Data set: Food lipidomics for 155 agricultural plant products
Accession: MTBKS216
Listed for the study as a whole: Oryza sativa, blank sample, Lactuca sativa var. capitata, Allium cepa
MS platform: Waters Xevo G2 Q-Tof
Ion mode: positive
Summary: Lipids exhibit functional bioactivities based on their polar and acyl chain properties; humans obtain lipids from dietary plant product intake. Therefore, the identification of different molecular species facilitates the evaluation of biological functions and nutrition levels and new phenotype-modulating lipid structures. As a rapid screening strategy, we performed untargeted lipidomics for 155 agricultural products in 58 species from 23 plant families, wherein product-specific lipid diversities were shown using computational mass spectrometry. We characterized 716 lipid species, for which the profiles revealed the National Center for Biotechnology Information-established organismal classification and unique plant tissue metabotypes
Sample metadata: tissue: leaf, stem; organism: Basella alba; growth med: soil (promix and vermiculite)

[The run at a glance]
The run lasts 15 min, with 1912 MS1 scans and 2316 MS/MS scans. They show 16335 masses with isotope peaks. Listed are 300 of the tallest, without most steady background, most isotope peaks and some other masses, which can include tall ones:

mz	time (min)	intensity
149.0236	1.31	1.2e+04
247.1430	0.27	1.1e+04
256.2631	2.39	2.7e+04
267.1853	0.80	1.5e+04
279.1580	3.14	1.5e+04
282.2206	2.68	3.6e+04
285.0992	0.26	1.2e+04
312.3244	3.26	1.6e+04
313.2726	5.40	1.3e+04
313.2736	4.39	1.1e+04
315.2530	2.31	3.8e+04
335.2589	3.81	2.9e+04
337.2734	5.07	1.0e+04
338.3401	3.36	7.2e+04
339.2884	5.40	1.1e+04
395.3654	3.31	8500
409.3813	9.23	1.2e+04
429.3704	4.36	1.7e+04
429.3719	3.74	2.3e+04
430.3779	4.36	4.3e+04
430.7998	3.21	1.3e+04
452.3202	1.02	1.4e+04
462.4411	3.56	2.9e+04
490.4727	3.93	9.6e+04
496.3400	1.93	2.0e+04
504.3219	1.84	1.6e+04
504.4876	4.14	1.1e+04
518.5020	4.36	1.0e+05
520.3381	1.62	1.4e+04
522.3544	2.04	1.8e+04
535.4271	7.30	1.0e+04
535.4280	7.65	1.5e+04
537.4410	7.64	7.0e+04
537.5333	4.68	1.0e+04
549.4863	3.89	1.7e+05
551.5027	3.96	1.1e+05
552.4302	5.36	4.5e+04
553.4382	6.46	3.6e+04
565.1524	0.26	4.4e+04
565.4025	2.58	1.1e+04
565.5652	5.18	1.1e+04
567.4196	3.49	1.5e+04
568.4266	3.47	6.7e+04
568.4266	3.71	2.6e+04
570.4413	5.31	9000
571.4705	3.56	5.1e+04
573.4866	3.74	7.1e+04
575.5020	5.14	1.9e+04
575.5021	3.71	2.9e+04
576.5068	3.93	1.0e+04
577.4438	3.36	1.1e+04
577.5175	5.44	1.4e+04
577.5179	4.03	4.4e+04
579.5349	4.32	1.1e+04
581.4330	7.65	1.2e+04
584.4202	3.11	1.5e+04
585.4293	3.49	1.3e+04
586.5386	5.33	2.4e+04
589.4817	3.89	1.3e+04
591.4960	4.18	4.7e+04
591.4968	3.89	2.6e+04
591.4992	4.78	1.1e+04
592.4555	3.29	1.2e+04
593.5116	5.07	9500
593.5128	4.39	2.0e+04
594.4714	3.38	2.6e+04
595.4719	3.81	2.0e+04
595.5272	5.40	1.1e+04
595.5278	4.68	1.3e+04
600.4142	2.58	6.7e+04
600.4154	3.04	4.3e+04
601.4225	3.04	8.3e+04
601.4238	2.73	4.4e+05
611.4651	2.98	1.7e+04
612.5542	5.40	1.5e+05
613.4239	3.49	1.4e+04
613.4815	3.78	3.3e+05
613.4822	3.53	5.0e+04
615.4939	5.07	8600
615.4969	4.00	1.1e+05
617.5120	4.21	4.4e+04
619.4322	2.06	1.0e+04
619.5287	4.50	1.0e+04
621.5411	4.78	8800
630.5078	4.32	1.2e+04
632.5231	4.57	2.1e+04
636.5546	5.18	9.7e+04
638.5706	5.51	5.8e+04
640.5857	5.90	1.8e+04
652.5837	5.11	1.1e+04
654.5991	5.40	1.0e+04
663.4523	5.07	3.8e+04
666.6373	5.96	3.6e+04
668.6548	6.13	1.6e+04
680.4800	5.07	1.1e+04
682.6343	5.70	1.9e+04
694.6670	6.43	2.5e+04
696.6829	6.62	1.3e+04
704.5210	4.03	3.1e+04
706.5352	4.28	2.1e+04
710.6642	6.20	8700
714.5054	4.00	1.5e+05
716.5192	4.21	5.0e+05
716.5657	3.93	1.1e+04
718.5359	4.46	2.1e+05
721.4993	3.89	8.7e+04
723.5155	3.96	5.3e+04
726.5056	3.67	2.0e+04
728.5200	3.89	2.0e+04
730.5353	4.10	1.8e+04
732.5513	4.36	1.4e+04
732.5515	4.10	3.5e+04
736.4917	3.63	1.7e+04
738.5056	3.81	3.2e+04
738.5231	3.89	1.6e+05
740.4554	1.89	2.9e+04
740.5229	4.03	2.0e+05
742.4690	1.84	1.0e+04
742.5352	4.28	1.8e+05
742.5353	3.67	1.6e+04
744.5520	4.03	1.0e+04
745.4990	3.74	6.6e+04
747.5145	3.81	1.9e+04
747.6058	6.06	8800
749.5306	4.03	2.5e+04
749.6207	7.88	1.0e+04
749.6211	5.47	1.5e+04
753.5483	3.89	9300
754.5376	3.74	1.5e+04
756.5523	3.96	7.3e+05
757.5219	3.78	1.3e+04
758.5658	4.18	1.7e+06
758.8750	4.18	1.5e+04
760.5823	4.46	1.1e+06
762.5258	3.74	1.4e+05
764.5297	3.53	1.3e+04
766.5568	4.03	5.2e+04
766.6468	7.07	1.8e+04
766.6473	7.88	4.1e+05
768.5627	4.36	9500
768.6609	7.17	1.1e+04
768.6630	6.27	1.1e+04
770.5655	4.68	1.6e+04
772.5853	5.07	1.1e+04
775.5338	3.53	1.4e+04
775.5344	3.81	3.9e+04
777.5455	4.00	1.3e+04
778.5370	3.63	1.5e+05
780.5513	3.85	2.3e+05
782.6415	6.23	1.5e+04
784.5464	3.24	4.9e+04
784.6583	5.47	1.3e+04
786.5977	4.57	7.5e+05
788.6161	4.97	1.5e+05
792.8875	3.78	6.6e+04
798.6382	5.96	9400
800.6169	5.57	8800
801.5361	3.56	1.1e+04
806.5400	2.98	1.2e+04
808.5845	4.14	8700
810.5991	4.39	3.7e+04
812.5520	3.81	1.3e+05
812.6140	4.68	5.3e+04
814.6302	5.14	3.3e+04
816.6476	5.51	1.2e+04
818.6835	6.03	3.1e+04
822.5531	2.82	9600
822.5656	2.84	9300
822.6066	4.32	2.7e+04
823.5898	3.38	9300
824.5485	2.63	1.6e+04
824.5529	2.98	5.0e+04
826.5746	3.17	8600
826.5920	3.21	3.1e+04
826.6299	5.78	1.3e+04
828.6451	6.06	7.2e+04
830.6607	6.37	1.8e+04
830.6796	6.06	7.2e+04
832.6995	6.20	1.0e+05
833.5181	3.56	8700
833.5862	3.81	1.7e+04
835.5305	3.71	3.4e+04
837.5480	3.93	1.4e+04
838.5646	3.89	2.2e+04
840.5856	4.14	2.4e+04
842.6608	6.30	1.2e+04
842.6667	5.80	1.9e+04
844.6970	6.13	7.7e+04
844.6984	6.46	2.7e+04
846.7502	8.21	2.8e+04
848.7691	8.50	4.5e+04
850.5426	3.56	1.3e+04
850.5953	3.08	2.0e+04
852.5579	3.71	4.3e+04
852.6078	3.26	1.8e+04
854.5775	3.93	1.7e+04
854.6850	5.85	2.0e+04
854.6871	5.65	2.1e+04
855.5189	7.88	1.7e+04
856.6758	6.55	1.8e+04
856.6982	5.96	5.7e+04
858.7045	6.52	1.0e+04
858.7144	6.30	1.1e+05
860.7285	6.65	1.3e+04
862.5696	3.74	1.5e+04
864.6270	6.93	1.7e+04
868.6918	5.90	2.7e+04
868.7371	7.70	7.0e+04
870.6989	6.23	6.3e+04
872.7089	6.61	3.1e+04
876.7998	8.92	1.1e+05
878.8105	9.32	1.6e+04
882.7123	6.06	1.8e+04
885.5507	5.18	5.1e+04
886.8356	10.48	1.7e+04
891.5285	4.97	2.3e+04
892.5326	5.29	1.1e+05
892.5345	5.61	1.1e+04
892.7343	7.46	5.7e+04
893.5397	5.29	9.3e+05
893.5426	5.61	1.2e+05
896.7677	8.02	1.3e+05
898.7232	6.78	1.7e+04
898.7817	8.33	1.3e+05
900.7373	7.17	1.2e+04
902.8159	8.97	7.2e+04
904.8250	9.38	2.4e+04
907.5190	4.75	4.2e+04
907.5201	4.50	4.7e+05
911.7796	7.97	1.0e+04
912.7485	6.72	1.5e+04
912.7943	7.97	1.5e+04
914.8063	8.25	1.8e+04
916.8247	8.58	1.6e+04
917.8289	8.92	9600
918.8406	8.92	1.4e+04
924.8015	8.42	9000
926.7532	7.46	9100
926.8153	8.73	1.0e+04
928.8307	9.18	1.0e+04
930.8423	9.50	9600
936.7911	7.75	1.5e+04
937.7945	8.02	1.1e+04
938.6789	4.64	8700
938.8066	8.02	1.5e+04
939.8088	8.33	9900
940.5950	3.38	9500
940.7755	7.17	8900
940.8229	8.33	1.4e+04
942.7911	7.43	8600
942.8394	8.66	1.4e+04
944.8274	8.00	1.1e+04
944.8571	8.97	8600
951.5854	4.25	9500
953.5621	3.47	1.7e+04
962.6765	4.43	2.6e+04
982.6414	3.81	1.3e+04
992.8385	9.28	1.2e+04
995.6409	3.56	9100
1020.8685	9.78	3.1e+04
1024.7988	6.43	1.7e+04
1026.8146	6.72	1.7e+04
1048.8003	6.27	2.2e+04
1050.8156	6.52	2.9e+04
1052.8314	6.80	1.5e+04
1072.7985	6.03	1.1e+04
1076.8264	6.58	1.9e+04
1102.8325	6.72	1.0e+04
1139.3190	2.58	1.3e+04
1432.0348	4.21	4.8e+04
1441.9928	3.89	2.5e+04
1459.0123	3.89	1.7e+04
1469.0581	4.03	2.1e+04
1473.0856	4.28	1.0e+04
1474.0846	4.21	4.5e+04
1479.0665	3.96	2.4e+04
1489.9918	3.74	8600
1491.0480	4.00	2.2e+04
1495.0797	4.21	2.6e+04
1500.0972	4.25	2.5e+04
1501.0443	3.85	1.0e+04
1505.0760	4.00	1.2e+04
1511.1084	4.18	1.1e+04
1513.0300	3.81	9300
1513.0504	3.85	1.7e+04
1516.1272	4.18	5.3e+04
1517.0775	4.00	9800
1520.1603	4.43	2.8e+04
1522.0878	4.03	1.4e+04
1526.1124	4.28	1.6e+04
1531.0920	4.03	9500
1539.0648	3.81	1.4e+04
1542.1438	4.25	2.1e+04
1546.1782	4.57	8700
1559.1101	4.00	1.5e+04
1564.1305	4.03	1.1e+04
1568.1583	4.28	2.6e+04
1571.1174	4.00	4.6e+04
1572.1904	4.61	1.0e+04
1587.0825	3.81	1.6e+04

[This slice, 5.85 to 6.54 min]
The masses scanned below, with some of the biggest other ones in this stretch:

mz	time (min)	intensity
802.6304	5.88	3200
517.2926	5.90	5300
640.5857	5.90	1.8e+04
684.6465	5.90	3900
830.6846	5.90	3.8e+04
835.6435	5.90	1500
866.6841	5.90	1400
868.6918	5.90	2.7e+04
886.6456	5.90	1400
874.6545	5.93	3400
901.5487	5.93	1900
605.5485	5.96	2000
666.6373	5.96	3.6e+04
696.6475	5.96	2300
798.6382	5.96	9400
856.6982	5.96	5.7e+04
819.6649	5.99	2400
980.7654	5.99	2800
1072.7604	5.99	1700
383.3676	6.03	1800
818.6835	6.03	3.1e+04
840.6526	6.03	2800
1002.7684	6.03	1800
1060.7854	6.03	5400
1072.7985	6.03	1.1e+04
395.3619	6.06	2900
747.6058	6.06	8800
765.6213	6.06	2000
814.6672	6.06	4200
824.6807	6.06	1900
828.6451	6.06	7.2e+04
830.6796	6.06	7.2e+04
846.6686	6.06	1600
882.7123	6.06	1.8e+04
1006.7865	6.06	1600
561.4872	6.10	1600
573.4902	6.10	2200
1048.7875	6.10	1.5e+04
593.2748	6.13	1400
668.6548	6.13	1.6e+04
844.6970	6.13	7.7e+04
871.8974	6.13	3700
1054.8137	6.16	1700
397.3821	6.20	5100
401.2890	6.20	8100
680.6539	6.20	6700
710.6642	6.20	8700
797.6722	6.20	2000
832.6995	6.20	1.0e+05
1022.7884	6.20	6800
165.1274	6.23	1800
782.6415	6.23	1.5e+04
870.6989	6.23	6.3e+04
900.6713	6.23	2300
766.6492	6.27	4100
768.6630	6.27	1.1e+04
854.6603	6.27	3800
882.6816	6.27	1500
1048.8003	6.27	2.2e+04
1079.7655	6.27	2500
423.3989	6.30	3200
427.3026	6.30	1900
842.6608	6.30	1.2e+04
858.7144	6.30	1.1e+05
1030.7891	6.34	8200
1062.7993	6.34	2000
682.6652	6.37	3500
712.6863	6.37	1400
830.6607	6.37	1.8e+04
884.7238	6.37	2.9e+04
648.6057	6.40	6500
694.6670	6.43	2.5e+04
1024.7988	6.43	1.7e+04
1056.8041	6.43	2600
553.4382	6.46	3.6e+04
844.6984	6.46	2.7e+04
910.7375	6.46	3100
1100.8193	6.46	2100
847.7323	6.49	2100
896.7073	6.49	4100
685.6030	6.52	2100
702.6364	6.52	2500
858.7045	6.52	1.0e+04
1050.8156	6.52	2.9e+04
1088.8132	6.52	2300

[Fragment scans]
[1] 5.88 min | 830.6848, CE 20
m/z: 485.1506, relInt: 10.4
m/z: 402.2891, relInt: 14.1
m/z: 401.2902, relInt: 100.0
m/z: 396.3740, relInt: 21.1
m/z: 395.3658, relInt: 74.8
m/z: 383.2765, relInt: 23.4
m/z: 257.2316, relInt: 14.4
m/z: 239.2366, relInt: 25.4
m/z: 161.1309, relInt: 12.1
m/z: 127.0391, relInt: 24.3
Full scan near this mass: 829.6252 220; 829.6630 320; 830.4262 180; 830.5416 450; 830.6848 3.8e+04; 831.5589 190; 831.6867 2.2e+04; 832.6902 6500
C51H88O7, [M+NH4]+: CCCCCCCCCCCCCCCC(=O)OCC1OC(OC2CCC3(C)C(=CCC4C3CCC3(C)C(C(C)C=CC(CC)C(C)C)CCC43)C2)C(O)C(O)C1O or an isomer (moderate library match). The spectrum does not place double bonds or branches. Class: Lipids and lipid-like molecules / Steroids and steroid derivatives.
Fragment ions: 127.0391 C6H7O3+; 239.2366 C16H31O+; 395.3658 C29H47+; 401.2902 C22H41O6+

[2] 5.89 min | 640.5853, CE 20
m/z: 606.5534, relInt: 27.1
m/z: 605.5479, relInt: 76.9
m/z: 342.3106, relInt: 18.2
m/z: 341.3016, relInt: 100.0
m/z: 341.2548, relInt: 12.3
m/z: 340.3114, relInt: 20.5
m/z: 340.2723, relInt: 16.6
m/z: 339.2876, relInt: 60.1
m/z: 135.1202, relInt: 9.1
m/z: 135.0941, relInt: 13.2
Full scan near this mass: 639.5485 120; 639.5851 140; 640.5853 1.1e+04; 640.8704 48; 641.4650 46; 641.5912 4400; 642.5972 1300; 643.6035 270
diacylglycerol; DG 18:0_18:1; C39H74O5; [M+NH4]+.
Fragment ions: 339.2876 C21H39O3+; 605.5479 C39H73O4+ (H2O + NH3 lost)

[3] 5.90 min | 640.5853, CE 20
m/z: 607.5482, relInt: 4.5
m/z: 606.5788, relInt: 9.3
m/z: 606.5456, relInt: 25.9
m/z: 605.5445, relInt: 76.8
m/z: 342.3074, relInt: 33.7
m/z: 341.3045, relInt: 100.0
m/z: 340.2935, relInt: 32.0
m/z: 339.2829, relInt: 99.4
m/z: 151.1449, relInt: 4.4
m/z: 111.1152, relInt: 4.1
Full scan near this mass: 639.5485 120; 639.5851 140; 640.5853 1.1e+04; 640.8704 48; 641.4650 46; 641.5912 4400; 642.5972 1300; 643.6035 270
The ion is C39H78NO5+. This scan alone may not settle the call.

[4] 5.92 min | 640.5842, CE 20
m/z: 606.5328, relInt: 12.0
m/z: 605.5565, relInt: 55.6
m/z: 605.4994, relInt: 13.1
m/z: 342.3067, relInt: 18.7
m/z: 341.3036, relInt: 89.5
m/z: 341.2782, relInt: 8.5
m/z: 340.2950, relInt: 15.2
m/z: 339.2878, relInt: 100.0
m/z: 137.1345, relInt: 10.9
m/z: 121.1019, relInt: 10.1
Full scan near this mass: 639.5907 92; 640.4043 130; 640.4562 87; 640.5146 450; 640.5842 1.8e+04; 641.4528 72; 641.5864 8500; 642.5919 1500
The fragments point to diacylglycerol: DG 18:0_18:1, C39H74O5, [M+NH4]+.
Fragment ions: 121.1019 C9H13+; 339.2878 C21H39O3+; 341.3036 C21H41O3+

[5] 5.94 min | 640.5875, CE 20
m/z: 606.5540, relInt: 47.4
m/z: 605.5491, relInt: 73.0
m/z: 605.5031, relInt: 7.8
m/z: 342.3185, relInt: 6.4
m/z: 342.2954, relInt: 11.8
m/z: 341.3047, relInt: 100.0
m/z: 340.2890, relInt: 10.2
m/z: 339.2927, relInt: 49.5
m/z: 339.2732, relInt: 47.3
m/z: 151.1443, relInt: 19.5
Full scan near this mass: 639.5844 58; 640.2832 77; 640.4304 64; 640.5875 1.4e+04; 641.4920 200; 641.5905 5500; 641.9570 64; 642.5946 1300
The ion is C39H78NO5+. (p = 1.00). Class: Glycerolipids.
Fragment ions: 341.3047 C21H41O3+; 605.5491 C39H73O4+ (H2O + NH3 lost)

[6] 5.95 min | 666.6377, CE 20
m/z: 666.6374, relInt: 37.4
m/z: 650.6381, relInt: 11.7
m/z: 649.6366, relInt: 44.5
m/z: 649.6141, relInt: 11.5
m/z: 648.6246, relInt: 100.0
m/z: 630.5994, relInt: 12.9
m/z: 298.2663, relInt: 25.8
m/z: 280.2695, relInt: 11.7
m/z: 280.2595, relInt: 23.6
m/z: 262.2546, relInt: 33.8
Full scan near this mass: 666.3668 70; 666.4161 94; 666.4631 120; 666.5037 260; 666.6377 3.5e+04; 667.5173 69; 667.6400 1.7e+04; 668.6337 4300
[M+H]+ of Cer 42:1;O3, C42H83NO4. (p = 0.90).
Fragment ions: 262.2546 C18H32N+; 648.6246 C42H82NO3+ (H2O lost); 649.6141 C42H81O4+ (NH3 lost); 666.6374 precursor

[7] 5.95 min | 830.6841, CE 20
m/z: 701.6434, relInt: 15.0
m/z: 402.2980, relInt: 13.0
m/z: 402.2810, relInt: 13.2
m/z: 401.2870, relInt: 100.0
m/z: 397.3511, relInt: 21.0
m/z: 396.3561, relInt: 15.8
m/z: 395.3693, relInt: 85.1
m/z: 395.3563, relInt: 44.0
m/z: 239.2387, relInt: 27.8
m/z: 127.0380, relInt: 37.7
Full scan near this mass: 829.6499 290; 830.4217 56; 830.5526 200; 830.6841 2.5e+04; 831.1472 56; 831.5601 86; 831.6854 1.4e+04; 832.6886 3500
The ion is C51H92NO7+. (p = 0.93). Class: Steroids and steroid derivatives.
Fragment ions: 127.0380 C6H7O3+; 239.2387 C16H31O+; 395.3693 C29H47+; 402.2810 C28H36NO+; 701.6434 C46H85O4+ (C5H7NO3 lost)

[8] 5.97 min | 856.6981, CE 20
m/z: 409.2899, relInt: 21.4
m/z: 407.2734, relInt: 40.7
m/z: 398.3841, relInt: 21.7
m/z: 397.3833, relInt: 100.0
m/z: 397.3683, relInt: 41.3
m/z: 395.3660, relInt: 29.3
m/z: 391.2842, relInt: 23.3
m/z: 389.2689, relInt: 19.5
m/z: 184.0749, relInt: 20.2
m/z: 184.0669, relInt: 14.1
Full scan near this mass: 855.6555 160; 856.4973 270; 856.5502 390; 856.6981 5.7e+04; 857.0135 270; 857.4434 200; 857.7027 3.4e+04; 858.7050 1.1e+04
The ion is C53H94NO7+. (p = 0.95). Class: Steroids and steroid derivatives. This scan alone may not settle the call.
Fragment ions: 184.0749 C12H10NO+; 389.2689 C24H37O4+; 391.2842 C24H39O4+; 395.3660 C29H47+; 397.3683 C25H49O3+; 397.3833 C29H49+; 407.2734 C31H35+; 409.2899 C31H37+

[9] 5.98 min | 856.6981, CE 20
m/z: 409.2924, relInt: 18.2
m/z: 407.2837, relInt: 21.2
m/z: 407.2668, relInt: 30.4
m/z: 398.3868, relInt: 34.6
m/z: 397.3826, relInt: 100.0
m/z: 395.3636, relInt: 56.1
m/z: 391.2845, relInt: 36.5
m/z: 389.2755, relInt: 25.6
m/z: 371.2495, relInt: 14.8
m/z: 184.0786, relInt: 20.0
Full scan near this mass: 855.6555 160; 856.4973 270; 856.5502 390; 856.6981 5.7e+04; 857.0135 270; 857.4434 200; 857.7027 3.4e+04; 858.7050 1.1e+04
The ion is C53H94NO7+. (p = 0.99). Class: Steroids and steroid derivatives.
Fragment ions: 391.2845 C24H39O4+; 397.3826 C29H49+; 409.2924 C24H41O5+

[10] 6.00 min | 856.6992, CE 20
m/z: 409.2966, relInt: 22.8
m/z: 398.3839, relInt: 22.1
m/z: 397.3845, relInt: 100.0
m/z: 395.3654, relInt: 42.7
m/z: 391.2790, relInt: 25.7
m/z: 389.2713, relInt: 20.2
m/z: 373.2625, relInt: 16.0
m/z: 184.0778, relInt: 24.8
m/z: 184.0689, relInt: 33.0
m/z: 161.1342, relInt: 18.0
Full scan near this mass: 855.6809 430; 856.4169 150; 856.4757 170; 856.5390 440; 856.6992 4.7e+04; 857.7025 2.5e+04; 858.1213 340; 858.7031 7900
The ion is C53H94NO7+. (p = 0.95). Class: Steroids and steroid derivatives.
Fragment ions: 395.3654 C29H47+; 397.3845 C29H49+; 409.2966 C24H41O5+

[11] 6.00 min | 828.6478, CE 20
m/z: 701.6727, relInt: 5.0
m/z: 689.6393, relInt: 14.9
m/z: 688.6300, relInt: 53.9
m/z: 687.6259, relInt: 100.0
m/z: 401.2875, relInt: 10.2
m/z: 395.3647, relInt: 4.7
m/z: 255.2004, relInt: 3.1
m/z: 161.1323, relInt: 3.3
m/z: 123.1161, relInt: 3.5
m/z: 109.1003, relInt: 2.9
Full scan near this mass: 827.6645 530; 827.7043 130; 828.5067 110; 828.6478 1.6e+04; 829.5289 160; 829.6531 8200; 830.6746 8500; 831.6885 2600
Fragments are those of a phosphatidylethanolamine. Mass fits PE 42:2, C47H90NO8P, as [M+H]+.
Fragment ions: 395.3647 C29H47+; 687.6259 C45H83O4+ (C2H8NO4P lost)

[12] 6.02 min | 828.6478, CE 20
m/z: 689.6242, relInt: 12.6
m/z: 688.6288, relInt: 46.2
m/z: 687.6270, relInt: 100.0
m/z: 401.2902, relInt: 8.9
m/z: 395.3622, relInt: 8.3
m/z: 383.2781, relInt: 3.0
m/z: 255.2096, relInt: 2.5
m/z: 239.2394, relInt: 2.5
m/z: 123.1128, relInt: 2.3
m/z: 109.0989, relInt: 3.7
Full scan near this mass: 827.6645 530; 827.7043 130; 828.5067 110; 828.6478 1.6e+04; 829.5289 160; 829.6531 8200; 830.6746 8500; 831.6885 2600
Lipid: PE 42:2 (C47H90NO8P, [M+H]+).
Fragment ions: 687.6270 C45H83O4+ (C2H8NO4P lost)

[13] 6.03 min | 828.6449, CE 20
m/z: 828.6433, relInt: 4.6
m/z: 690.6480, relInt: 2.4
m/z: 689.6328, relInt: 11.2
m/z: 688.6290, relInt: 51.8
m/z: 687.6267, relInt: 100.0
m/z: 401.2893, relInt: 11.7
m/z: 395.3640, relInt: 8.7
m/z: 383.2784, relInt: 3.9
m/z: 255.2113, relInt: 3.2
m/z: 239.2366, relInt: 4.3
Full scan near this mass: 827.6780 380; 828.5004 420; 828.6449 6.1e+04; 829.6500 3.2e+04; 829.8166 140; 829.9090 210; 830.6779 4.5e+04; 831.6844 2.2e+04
Level 3: PE 42:2 | C47H90NO8P | [M+H]+. Sum composition; the individual chains are not resolved.
Fragment ions: 239.2366 C16H31O+; 687.6267 C45H83O4+ (C2H8NO4P lost); 828.6433 precursor

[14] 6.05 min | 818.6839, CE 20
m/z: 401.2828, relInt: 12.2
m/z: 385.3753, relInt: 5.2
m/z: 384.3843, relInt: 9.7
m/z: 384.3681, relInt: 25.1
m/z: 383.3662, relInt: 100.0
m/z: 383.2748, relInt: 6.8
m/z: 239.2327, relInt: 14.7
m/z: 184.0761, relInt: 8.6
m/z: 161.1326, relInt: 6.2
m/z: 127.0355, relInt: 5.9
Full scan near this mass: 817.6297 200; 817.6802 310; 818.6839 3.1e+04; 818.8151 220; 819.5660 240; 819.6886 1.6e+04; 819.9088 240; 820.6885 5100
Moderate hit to Glucopyranoside, (3beta,24R)-ergost-5-en-3-yl, 6-hexadecanoate, CCCCCCCCCCCCCCCC(=O)OCC1OC(OC2CCC3(C)C(=CCC4C3CCC3(C)C(C(C)CCC(C)C(C)C)CCC43)C2)C(O)C(O)C1O; C50H88O7 as [M+NH4]+. The formula is firmer than the structure. Branching and double-bond position are not determined by this spectrum. Compound class: Lipids and lipid-like molecules > Steroids and steroid derivatives.
Fragment ions: 161.1326 C12H17+; 184.0761 C12H10NO+; 383.2748 C29H35+; 383.3662 C28H47+

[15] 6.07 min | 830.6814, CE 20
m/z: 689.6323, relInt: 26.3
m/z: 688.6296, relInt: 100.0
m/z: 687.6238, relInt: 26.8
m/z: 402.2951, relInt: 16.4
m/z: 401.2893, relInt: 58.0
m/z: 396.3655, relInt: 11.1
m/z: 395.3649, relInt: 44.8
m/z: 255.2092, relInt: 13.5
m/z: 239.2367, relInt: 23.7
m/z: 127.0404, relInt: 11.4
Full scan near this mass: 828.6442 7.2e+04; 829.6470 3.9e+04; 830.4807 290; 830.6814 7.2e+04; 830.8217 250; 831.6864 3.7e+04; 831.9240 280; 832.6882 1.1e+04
The ion is C51H92NO7+. (p = 0.95).
Fragment ions: 239.2367 C16H31O+; 255.2092 C19H27+; 395.3649 C29H47+; 401.2893 C22H41O6+; 687.6238 C45H83O4+ (C6H9NO3 lost); 688.6296 C44H82NO4+ (C7H10O3 lost)

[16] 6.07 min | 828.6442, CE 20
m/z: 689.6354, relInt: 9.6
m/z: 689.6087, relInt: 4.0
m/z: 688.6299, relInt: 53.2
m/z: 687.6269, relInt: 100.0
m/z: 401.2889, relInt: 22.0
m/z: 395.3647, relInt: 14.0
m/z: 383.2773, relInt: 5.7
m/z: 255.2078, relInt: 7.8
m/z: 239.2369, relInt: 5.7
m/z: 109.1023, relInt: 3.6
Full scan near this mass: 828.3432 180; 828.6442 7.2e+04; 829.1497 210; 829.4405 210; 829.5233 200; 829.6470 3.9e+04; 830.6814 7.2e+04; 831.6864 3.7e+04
Lipid: PE 42:2 (C47H90NO8P, [M+H]+). Sum composition; the individual chains are not resolved.
Fragment ions: 239.2369 C16H31O+; 383.2773 C22H39O5+; 395.3647 C29H47+; 687.6269 C45H83O4+ (C2H8NO4P lost); 689.6087 C44H81O5+ (C3H10NO3P lost)

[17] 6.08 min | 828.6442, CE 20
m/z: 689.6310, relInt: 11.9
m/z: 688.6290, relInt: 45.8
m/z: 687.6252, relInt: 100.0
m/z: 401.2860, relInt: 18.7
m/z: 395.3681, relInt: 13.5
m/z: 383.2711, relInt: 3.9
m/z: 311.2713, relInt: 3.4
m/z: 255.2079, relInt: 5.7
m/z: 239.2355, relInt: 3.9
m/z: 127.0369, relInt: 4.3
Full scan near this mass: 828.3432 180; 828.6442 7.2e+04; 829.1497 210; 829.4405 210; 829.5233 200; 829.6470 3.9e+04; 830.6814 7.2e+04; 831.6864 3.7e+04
[M+H]+ of PE 42:2, C47H90NO8P (rule-based lipid annotation). Sum composition; the individual chains are not resolved.
Fragment ions: 395.3681 C29H47+; 401.2860 C29H37O+; 687.6252 C45H83O4+ (C2H8NO4P lost)

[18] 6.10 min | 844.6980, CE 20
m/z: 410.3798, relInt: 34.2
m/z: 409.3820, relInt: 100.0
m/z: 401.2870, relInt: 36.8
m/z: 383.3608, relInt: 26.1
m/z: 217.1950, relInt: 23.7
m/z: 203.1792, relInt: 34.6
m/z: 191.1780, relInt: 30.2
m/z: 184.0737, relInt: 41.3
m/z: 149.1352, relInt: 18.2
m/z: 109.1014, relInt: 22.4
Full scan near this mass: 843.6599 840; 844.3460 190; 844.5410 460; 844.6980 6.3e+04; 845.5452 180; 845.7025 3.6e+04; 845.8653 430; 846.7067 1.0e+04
Small ions: 109.1014 C8H13+. No confident formula. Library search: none. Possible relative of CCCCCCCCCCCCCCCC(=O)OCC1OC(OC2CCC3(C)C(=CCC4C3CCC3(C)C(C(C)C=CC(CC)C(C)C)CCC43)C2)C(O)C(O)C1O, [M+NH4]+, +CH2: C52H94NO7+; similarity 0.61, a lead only.

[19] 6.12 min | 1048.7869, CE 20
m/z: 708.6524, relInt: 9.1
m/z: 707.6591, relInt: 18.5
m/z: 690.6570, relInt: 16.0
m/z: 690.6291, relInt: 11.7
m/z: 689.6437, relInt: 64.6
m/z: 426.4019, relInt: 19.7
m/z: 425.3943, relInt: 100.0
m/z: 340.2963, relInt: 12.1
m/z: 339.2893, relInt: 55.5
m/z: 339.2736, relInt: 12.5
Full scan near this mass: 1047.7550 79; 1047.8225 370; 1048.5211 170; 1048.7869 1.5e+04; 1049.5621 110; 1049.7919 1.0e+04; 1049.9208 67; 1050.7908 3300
DGDG 18:1_24:0, C57H106O15, [M+NH4]+; digalactosyldiacylglycerol by its class-specific fragments. Double-bond positions are not determined.
Fragment ions: 339.2893 C21H39O3+; 689.6437 C45H85O4+; 690.6291 C40H84NO7+; 707.6591 C45H87O5+; 708.6524 C44H86NO5+

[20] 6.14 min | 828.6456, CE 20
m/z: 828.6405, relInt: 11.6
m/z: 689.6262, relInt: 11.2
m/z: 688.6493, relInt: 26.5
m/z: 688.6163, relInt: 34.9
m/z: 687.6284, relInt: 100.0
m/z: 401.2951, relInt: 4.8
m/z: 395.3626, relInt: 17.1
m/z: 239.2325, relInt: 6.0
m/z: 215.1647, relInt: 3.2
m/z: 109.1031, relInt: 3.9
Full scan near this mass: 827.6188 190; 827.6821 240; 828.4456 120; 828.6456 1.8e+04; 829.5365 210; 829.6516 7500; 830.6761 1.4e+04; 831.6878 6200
[M+H]+ of PE 42:2, C47H90NO8P (rule-based lipid annotation).
Fragment ions: 687.6284 C45H83O4+ (C2H8NO4P lost); 828.6405 precursor

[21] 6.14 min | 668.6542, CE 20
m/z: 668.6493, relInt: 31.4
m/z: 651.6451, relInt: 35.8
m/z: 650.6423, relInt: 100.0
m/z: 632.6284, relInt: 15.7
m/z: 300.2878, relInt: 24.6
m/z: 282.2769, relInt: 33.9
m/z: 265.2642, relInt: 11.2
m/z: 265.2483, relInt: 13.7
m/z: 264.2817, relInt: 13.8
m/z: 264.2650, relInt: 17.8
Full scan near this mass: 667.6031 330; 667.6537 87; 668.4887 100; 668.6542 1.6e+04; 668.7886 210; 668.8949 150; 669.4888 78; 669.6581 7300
Likely formula C42H85NO4 ([M+H]+, ion C42H86NO4+). (p = 0.95).
Fragment ions: 282.2769 C18H36NO+; 300.2878 C18H38NO2+; 650.6423 C42H84NO3+ (H2O lost); 668.6493 precursor

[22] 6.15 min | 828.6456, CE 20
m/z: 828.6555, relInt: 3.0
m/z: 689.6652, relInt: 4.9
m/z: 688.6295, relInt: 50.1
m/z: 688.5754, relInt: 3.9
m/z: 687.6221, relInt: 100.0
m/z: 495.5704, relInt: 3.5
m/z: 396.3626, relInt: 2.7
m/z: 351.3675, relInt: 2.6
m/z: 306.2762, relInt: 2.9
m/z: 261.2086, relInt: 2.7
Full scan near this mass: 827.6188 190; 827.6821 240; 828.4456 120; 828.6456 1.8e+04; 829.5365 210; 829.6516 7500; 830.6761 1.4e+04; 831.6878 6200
Lipid: PE 42:2 (C47H90NO8P, [M+H]+).

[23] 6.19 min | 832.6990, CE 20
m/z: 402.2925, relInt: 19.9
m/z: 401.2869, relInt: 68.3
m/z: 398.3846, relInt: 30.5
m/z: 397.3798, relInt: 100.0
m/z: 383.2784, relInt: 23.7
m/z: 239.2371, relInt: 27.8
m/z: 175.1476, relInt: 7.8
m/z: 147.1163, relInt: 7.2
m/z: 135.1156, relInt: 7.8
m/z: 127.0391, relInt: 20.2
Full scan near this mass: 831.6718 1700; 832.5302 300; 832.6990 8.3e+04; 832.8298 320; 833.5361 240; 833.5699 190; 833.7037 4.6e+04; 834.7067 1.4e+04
Likely formula C51H90O7 ([M+NH4]+, ion C51H94NO7+). (p = 0.98). Class: Steroids and steroid derivatives.
Fragment ions: 127.0391 C6H7O3+; 135.1156 C10H15+; 147.1163 C11H15+; 175.1476 C13H19+; 239.2371 C16H31O+; 383.2784 C22H39O5+; 397.3798 C29H49+
Chance of each structure for C51H90O7 [M+NH4]+: Sitoindoside I, CCCCCCCCCCCCCCCC(=O)OCC1OC(OC2CCC3(C)C(=CCC4C3CCC3(C)C(C(C)CCC(CC)C(C)C)CCC43)C2)C(O)C(O)C1O (0.07); CCCCCCCCCCCCCCCC(=O)OC1C(OC2CCC3(C)C(=CCC4C3CCC3(C)C(C(C)CCC(CC)C(C)C)CCC43)C2)OC(CO)C(O)C1O (0.04); none of these (0.89)

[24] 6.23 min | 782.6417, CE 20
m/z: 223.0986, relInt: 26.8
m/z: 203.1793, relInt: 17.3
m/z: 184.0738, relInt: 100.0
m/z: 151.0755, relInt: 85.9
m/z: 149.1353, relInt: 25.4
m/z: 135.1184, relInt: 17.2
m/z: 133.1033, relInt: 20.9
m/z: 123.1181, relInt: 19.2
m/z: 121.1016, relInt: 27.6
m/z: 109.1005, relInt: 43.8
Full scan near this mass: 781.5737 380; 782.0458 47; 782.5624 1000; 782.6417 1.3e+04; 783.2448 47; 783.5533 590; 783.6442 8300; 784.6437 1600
Small ions: 123.1181 C9H15+, 121.1016 C9H13+. No confident formula. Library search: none.

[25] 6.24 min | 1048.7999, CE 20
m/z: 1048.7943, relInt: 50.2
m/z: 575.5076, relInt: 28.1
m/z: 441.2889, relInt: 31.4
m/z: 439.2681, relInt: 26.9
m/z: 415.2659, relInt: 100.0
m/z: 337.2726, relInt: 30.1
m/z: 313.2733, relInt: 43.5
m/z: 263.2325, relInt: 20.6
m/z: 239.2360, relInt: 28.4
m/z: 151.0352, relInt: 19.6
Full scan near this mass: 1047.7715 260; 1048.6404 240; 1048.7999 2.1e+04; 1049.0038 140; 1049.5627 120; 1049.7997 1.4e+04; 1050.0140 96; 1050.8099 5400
The ion is C61H110NO12+. This scan alone may not settle the call. (p = 0.91).
Fragment ions: 239.2360 C16H31O+; 313.2733 C19H37O3+; 337.2726 C21H37O3+; 439.2681 C24H39O7+; 1048.7943 precursor

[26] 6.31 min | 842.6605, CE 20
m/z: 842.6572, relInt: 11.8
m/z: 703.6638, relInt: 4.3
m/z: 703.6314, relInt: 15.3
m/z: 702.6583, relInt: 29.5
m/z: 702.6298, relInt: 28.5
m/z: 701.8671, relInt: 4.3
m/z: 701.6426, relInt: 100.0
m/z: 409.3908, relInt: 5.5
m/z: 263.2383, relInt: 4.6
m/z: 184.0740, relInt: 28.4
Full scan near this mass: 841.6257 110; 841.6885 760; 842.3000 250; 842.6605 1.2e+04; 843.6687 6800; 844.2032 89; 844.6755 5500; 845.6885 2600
The ion is C48H93NO8P+. (p = 0.96). Class: Glycerophospholipids. This scan alone may not settle the call.
Fragment ions: 184.0740 C5H15NO4P+; 263.2383 C18H31O+; 701.6426 C46H85O4+ (C2H8NO4P lost); 842.6572 precursor

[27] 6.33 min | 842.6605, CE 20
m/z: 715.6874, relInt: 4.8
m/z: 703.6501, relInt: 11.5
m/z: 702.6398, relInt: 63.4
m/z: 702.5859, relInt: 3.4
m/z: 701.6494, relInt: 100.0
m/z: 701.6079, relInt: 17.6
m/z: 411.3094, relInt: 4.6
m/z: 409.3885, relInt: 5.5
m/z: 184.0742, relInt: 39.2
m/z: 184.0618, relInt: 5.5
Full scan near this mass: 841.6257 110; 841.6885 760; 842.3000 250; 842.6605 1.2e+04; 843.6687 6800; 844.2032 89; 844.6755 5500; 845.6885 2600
The ion is C48H93NO8P+. (p = 0.99). Class: Glycerophospholipids.
Fragment ions: 184.0618 C8H10NO4+; 184.0742 C5H15NO4P+; 411.3094 C24H43O5+; 701.6079 C45H81O5+; 701.6494 C46H85O4+ (C2H8NO4P lost); 702.6398 C45H84NO4+ (C3H9O4P lost)

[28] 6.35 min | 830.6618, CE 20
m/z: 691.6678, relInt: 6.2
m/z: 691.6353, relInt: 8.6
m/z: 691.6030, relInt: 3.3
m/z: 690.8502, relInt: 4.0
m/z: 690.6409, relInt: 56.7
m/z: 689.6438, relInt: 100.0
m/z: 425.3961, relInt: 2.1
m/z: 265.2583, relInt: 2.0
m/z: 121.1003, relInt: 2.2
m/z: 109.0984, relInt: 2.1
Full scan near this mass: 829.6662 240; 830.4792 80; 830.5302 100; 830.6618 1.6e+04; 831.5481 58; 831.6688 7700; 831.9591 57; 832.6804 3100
Level 3: PE 42:1 | C47H92NO8P | [M+H]+. Only the total of carbons and double bonds is known.
Fragment ions: 689.6438 C45H85O4+ (C2H8NO4P lost); 690.6409 C44H84NO4+ (C3H9O4P lost); 691.6353 C41H88O5P+ (C6H5NO3 lost)

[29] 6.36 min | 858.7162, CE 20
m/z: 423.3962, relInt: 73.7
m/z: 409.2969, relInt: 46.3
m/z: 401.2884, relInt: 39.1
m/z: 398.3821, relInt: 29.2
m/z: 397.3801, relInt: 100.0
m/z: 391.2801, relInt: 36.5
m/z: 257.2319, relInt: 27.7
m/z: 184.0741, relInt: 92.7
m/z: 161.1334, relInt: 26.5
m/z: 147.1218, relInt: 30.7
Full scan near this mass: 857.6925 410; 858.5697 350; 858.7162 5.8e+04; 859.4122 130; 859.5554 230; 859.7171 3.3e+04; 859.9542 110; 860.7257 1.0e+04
Small ions: 161.1334 C12H17+. No confident formula. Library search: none.

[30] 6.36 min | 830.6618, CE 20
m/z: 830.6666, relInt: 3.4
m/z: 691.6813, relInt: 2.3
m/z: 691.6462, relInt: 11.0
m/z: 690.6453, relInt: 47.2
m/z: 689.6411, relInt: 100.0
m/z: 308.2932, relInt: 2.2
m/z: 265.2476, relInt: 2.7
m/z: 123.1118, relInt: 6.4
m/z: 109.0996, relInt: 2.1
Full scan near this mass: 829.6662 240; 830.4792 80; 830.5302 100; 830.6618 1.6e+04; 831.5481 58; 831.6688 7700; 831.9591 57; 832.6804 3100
phosphatidylethanolamine; PE 42:1; C47H92NO8P; [M+H]+. Sum composition; the individual chains are not resolved.
Fragment ions: 689.6411 C45H85O4+ (C2H8NO4P lost); 830.6666 precursor

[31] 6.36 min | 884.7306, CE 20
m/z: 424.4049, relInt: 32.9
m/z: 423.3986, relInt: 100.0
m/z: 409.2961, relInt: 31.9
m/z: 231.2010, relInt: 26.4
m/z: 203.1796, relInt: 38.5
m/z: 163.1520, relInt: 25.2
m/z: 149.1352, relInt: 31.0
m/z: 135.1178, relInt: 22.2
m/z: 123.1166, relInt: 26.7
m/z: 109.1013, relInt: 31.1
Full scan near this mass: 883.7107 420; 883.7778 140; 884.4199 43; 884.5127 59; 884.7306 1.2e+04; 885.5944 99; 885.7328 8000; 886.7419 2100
Likely formula C55H94O7 ([M+NH4]+, ion C55H98NO7+). (p = 0.74).
Fragment ions: 109.1013 C8H13+; 123.1166 C9H15+; 135.1178 C10H15+; 203.1796 C15H23+; 409.2961 C24H41O5+; 423.3986 C31H51+
Chance of each structure for C55H94O7 [M+NH4]+: CCCCCCC=CCC=CCCCCCCCCCC(=O)OCC1OC(OC2CCC3(C)C(=CCC4C3CCC3(C)C(C(C)CCC(C)C(C)C)CCC43)C2)C(O)C(O)C1O (0.14); CCCCCCCCCC=CCCCCCCCCCC(=O)OCC1OC(OC2CCC3(C)C(=CCC4C3CCC3(C)C(C(C)C=CC(C)C(C)C)CCC43)C2)C(O)C(O)C1O (0.12); CCCCCC=CCC=CCCCCCCCCCCCC(=O)OCC1OC(OC2CCC3(C)C(=CCC4C3CCC3(C)C(C(C)CCCC(C)C)CCC43)C2)C(O)C(O)C1O (0.11); CCCCCCCC=CCC=CCCCCCCCC(=O)OCC1OC(OC2CCC3(C)C(=CCC4C3CCC3(C)C(C(C)CCC(CC)C(C)C)CCC43)C2)C(O)C(O)C1O (0.10); C=CCOC1C(OC2CCC3(C)C(=CCC4C3CCC3(C)C(C(C)CCCC(C)C)CCC43)C2)OC(COC(=O)CCCCCCCCCCCCCCC)C2OC(C)(C)OC21 (0.06); none of these (0.47)

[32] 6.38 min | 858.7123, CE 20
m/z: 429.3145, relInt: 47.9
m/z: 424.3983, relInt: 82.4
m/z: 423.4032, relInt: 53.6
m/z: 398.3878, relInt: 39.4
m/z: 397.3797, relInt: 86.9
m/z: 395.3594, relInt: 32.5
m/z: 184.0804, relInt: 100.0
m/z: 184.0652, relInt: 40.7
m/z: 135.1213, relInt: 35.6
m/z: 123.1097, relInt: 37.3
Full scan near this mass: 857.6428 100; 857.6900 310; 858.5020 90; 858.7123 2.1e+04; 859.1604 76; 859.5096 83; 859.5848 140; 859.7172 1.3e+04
Ion formula probably C53H96NO7+. This scan alone may not settle the call.

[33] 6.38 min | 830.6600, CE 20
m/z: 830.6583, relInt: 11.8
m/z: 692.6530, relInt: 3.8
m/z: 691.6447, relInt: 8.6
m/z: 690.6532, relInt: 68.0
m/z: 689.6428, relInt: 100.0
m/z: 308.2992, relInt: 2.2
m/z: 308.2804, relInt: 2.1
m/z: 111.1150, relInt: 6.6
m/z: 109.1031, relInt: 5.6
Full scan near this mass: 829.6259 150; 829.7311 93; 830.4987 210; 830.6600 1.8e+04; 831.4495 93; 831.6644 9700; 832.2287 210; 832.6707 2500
PE 42:1, C47H92NO8P, [M+H]+; phosphatidylethanolamine by its class-specific fragments.
Fragment ions: 689.6428 C45H85O4+ (C2H8NO4P lost); 690.6532 C41H89NO4P+ (C6H4O4 lost); 830.6583 precursor

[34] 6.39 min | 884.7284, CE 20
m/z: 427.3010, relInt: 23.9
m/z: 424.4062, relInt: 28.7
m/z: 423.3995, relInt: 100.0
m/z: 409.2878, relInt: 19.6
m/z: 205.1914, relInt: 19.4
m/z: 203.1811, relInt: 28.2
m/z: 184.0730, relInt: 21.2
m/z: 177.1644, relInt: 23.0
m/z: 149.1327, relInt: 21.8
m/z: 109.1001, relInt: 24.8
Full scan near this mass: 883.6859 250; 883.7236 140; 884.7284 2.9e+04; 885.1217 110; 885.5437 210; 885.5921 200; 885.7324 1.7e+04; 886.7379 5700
Ion formula probably C55H98NO7+. (p = 0.58).
Fragment ions: 109.1001 C8H13+; 149.1327 C11H17+; 177.1644 C13H21+; 203.1811 C15H23+; 409.2878 C31H37+; 423.3995 C31H51+; 427.3010 C31H39O+

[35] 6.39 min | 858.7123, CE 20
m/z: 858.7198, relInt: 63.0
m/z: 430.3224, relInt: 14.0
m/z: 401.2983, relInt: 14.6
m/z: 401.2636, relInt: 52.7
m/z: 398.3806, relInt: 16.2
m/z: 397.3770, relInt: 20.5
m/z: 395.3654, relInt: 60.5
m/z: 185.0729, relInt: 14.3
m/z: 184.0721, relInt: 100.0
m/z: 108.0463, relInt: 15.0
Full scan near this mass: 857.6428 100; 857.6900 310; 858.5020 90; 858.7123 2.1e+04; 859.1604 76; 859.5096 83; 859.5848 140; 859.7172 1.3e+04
No confident formula. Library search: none.

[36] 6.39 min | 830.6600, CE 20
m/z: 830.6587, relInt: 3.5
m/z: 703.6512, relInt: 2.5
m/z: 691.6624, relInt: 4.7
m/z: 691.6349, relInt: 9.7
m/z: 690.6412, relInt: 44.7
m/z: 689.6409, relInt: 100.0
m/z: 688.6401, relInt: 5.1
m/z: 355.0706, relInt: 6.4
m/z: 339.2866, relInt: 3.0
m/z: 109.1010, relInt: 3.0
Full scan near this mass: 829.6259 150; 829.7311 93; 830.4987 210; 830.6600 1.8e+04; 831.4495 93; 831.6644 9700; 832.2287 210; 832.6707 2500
Level 3: PE 42:1 | C47H92NO8P | [M+H]+. Sum composition; the individual chains are not resolved.
Fragment ions: 689.6409 C45H85O4+ (C2H8NO4P lost); 690.6412 C44H84NO4+ (C3H9O4P lost); 691.6349 C41H88O5P+ (C6H5NO3 lost); 691.6624 C45H87O4+ (C2H6NO4P lost); 830.6587 precursor

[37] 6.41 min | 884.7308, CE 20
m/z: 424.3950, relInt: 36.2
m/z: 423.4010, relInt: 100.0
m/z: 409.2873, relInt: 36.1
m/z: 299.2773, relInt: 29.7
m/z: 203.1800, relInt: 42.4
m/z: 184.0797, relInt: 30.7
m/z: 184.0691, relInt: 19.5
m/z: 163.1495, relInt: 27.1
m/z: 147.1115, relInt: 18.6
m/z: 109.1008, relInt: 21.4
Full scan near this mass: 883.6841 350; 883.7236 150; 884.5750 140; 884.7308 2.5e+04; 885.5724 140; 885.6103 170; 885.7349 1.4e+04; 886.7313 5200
Ion formula probably C55H98NO7+. This scan alone may not settle the call. (p = 0.72).
Fragment ions: 109.1008 C8H13+; 203.1800 C15H23+; 409.2873 C31H37+; 423.4010 C31H51+; 424.3950 C30H50N+

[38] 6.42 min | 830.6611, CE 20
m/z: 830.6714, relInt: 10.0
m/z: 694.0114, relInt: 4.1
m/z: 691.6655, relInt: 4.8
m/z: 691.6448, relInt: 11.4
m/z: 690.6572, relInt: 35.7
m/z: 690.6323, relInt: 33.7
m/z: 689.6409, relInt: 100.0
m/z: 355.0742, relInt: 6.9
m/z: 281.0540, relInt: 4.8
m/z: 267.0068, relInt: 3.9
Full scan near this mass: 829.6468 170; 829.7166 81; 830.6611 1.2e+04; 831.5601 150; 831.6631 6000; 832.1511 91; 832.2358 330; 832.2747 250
Fragments are those of a phosphatidylethanolamine. Mass fits PE 42:1, C47H92NO8P, as [M+H]+. Sum composition; the individual chains are not resolved.
Fragment ions: 689.6409 C45H85O4+ (C2H8NO4P lost); 690.6572 C41H89NO4P+ (C6H4O4 lost); 691.6655 C45H87O4+ (C2H6NO4P lost); 830.6714 precursor

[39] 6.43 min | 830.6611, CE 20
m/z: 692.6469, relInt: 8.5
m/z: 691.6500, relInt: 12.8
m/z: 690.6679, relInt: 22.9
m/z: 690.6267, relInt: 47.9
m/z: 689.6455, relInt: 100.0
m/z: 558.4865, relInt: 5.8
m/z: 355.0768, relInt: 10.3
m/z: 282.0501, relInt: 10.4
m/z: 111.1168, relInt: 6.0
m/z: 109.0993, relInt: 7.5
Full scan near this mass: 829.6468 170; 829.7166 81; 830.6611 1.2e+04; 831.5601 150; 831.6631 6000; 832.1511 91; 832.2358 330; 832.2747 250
[M+H]+ of PE 42:1, C47H92NO8P (rule-based lipid annotation).
Fragment ions: 111.1168 C8H15+; 689.6455 C45H85O4+ (C2H8NO4P lost)

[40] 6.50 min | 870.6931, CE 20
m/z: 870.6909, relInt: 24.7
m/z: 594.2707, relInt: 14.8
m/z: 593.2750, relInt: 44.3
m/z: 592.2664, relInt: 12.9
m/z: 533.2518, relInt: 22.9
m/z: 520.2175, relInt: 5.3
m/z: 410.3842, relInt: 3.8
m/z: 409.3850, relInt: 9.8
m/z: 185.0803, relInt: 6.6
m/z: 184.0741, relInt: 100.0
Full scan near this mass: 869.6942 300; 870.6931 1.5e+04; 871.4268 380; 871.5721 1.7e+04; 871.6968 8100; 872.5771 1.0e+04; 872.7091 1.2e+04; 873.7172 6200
phosphatidylcholine; PC 42:2; C50H96NO8P; [M+H]+. Only the total of carbons and double bonds is known.
Fragment ions: 184.0741 C5H15NO4P+; 409.3850 C30H49+; 870.6909 precursor

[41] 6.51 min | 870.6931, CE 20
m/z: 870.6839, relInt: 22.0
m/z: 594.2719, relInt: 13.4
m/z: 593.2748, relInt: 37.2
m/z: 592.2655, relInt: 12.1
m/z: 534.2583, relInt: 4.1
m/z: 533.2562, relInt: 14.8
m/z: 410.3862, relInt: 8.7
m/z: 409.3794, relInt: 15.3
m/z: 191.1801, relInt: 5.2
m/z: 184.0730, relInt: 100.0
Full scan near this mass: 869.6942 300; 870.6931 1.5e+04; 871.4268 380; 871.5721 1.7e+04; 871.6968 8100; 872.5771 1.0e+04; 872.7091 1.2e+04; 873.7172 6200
Lipid: PC 42:2 (C50H96NO8P, [M+H]+). Sum composition; the individual chains are not resolved.
Fragment ions: 184.0730 C5H15NO4P+; 191.1801 C14H23+

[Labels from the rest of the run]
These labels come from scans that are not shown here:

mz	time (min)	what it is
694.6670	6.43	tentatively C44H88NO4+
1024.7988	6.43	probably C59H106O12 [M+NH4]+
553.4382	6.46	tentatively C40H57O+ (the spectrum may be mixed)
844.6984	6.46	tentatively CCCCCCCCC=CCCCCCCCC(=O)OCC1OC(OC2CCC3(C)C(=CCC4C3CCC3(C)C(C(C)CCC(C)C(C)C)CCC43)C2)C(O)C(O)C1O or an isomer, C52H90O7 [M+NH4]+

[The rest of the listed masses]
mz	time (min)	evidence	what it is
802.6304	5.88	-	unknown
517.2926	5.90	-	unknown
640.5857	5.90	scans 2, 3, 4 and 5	DG 18:0_18:1, C39H74O5 [M+NH4]+
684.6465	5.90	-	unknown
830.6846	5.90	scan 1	tentatively CCCCCCCCCCCCCCCC(=O)OCC1OC(OC2CCC3(C)C(=CCC4C3CCC3(C)C(C(C)C=CC(CC)C(C)C)CCC43)C2)C(O)C(O)C1O or an isomer, C51H88O7 [M+NH4]+
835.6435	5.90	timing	probably [M+Na]+ of the molecule that gives 830.6846 (C51H88O7)
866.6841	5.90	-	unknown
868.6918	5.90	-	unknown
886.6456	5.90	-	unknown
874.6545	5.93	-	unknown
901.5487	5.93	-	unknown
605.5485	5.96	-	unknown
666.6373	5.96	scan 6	Cer 42:1;O3, C42H83NO4 [M+H]+
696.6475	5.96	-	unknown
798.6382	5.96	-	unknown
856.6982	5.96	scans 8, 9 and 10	probably C53H94NO7+
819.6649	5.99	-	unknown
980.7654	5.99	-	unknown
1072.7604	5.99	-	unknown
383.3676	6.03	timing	probably an in-source fragment of the molecule that gives 818.6835 (C50H88O7)
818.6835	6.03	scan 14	tentatively Glucopyranoside, (3beta,24R)-ergost-5-en-3-yl, 6-hexadecanoate or an isomer, C50H88O7 [M+NH4]+
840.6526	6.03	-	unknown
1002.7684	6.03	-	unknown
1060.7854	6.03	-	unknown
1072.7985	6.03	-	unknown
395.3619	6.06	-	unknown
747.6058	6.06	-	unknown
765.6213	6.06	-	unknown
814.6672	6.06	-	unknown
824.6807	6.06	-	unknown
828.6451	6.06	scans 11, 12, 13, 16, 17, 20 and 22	PE 42:2, C47H90NO8P [M+H]+
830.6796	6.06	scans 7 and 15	C51H92NO7+
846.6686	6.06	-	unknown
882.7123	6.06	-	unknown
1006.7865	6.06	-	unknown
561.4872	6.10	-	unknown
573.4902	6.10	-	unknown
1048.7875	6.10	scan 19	DGDG 18:1_24:0, C57H106O15 [M+NH4]+
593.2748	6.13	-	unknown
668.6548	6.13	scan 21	probably C42H85NO4 [M+H]+
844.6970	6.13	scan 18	unknown
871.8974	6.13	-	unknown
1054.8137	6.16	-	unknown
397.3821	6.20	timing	probably an in-source fragment of the molecule that gives 832.6995 (C51H90O7)
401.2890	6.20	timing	probably an in-source fragment of the molecule that gives 832.6995 (C51H90O7)
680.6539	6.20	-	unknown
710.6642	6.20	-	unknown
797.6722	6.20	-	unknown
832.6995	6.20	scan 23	probably C51H90O7 [M+NH4]+
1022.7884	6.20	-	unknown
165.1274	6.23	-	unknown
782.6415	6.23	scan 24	unknown
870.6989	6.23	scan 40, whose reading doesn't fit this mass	unknown
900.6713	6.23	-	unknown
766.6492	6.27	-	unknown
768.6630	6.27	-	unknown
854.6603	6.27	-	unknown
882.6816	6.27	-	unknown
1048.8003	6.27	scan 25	probably C61H110NO12+
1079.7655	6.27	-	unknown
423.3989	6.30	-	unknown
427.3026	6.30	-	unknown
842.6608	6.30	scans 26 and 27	probably C48H93NO8P+
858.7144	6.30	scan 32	tentatively C53H96NO7+
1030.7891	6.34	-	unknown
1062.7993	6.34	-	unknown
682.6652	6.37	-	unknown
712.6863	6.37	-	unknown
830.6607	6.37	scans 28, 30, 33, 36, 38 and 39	PE 42:1, C47H92NO8P [M+H]+
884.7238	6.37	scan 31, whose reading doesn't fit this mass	unknown
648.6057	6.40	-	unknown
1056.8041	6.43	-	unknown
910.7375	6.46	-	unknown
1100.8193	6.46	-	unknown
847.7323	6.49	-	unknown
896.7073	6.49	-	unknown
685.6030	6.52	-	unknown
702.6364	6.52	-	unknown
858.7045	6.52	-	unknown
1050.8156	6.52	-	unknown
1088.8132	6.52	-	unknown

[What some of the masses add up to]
- At 5.90 min, 2 masses probably come from one molecule, tentatively CCCCCCCCCCCCCCCC(=O)OCC1OC(OC2CCC3(C)C(=CCC4C3CCC3(C)C(C(C)C=CC(CC)C(C)C)CCC43)C2)C(O)C(O)C1O or an isomer (C51H88O7): 830.6846 [M+NH4]+ and 835.6435 [M+Na]+.
- At 6.03 min, 2 masses probably come from one molecule, tentatively Glucopyranoside, (3beta,24R)-ergost-5-en-3-yl, 6-hexadecanoate or an isomer (C50H88O7): 818.6835 [M+NH4]+ and 383.3676 fragment.
- At 6.20 min, 3 masses probably come from one molecule, C51H90O7: 832.6995 [M+NH4]+, 397.3821 fragment and 401.2890 fragment.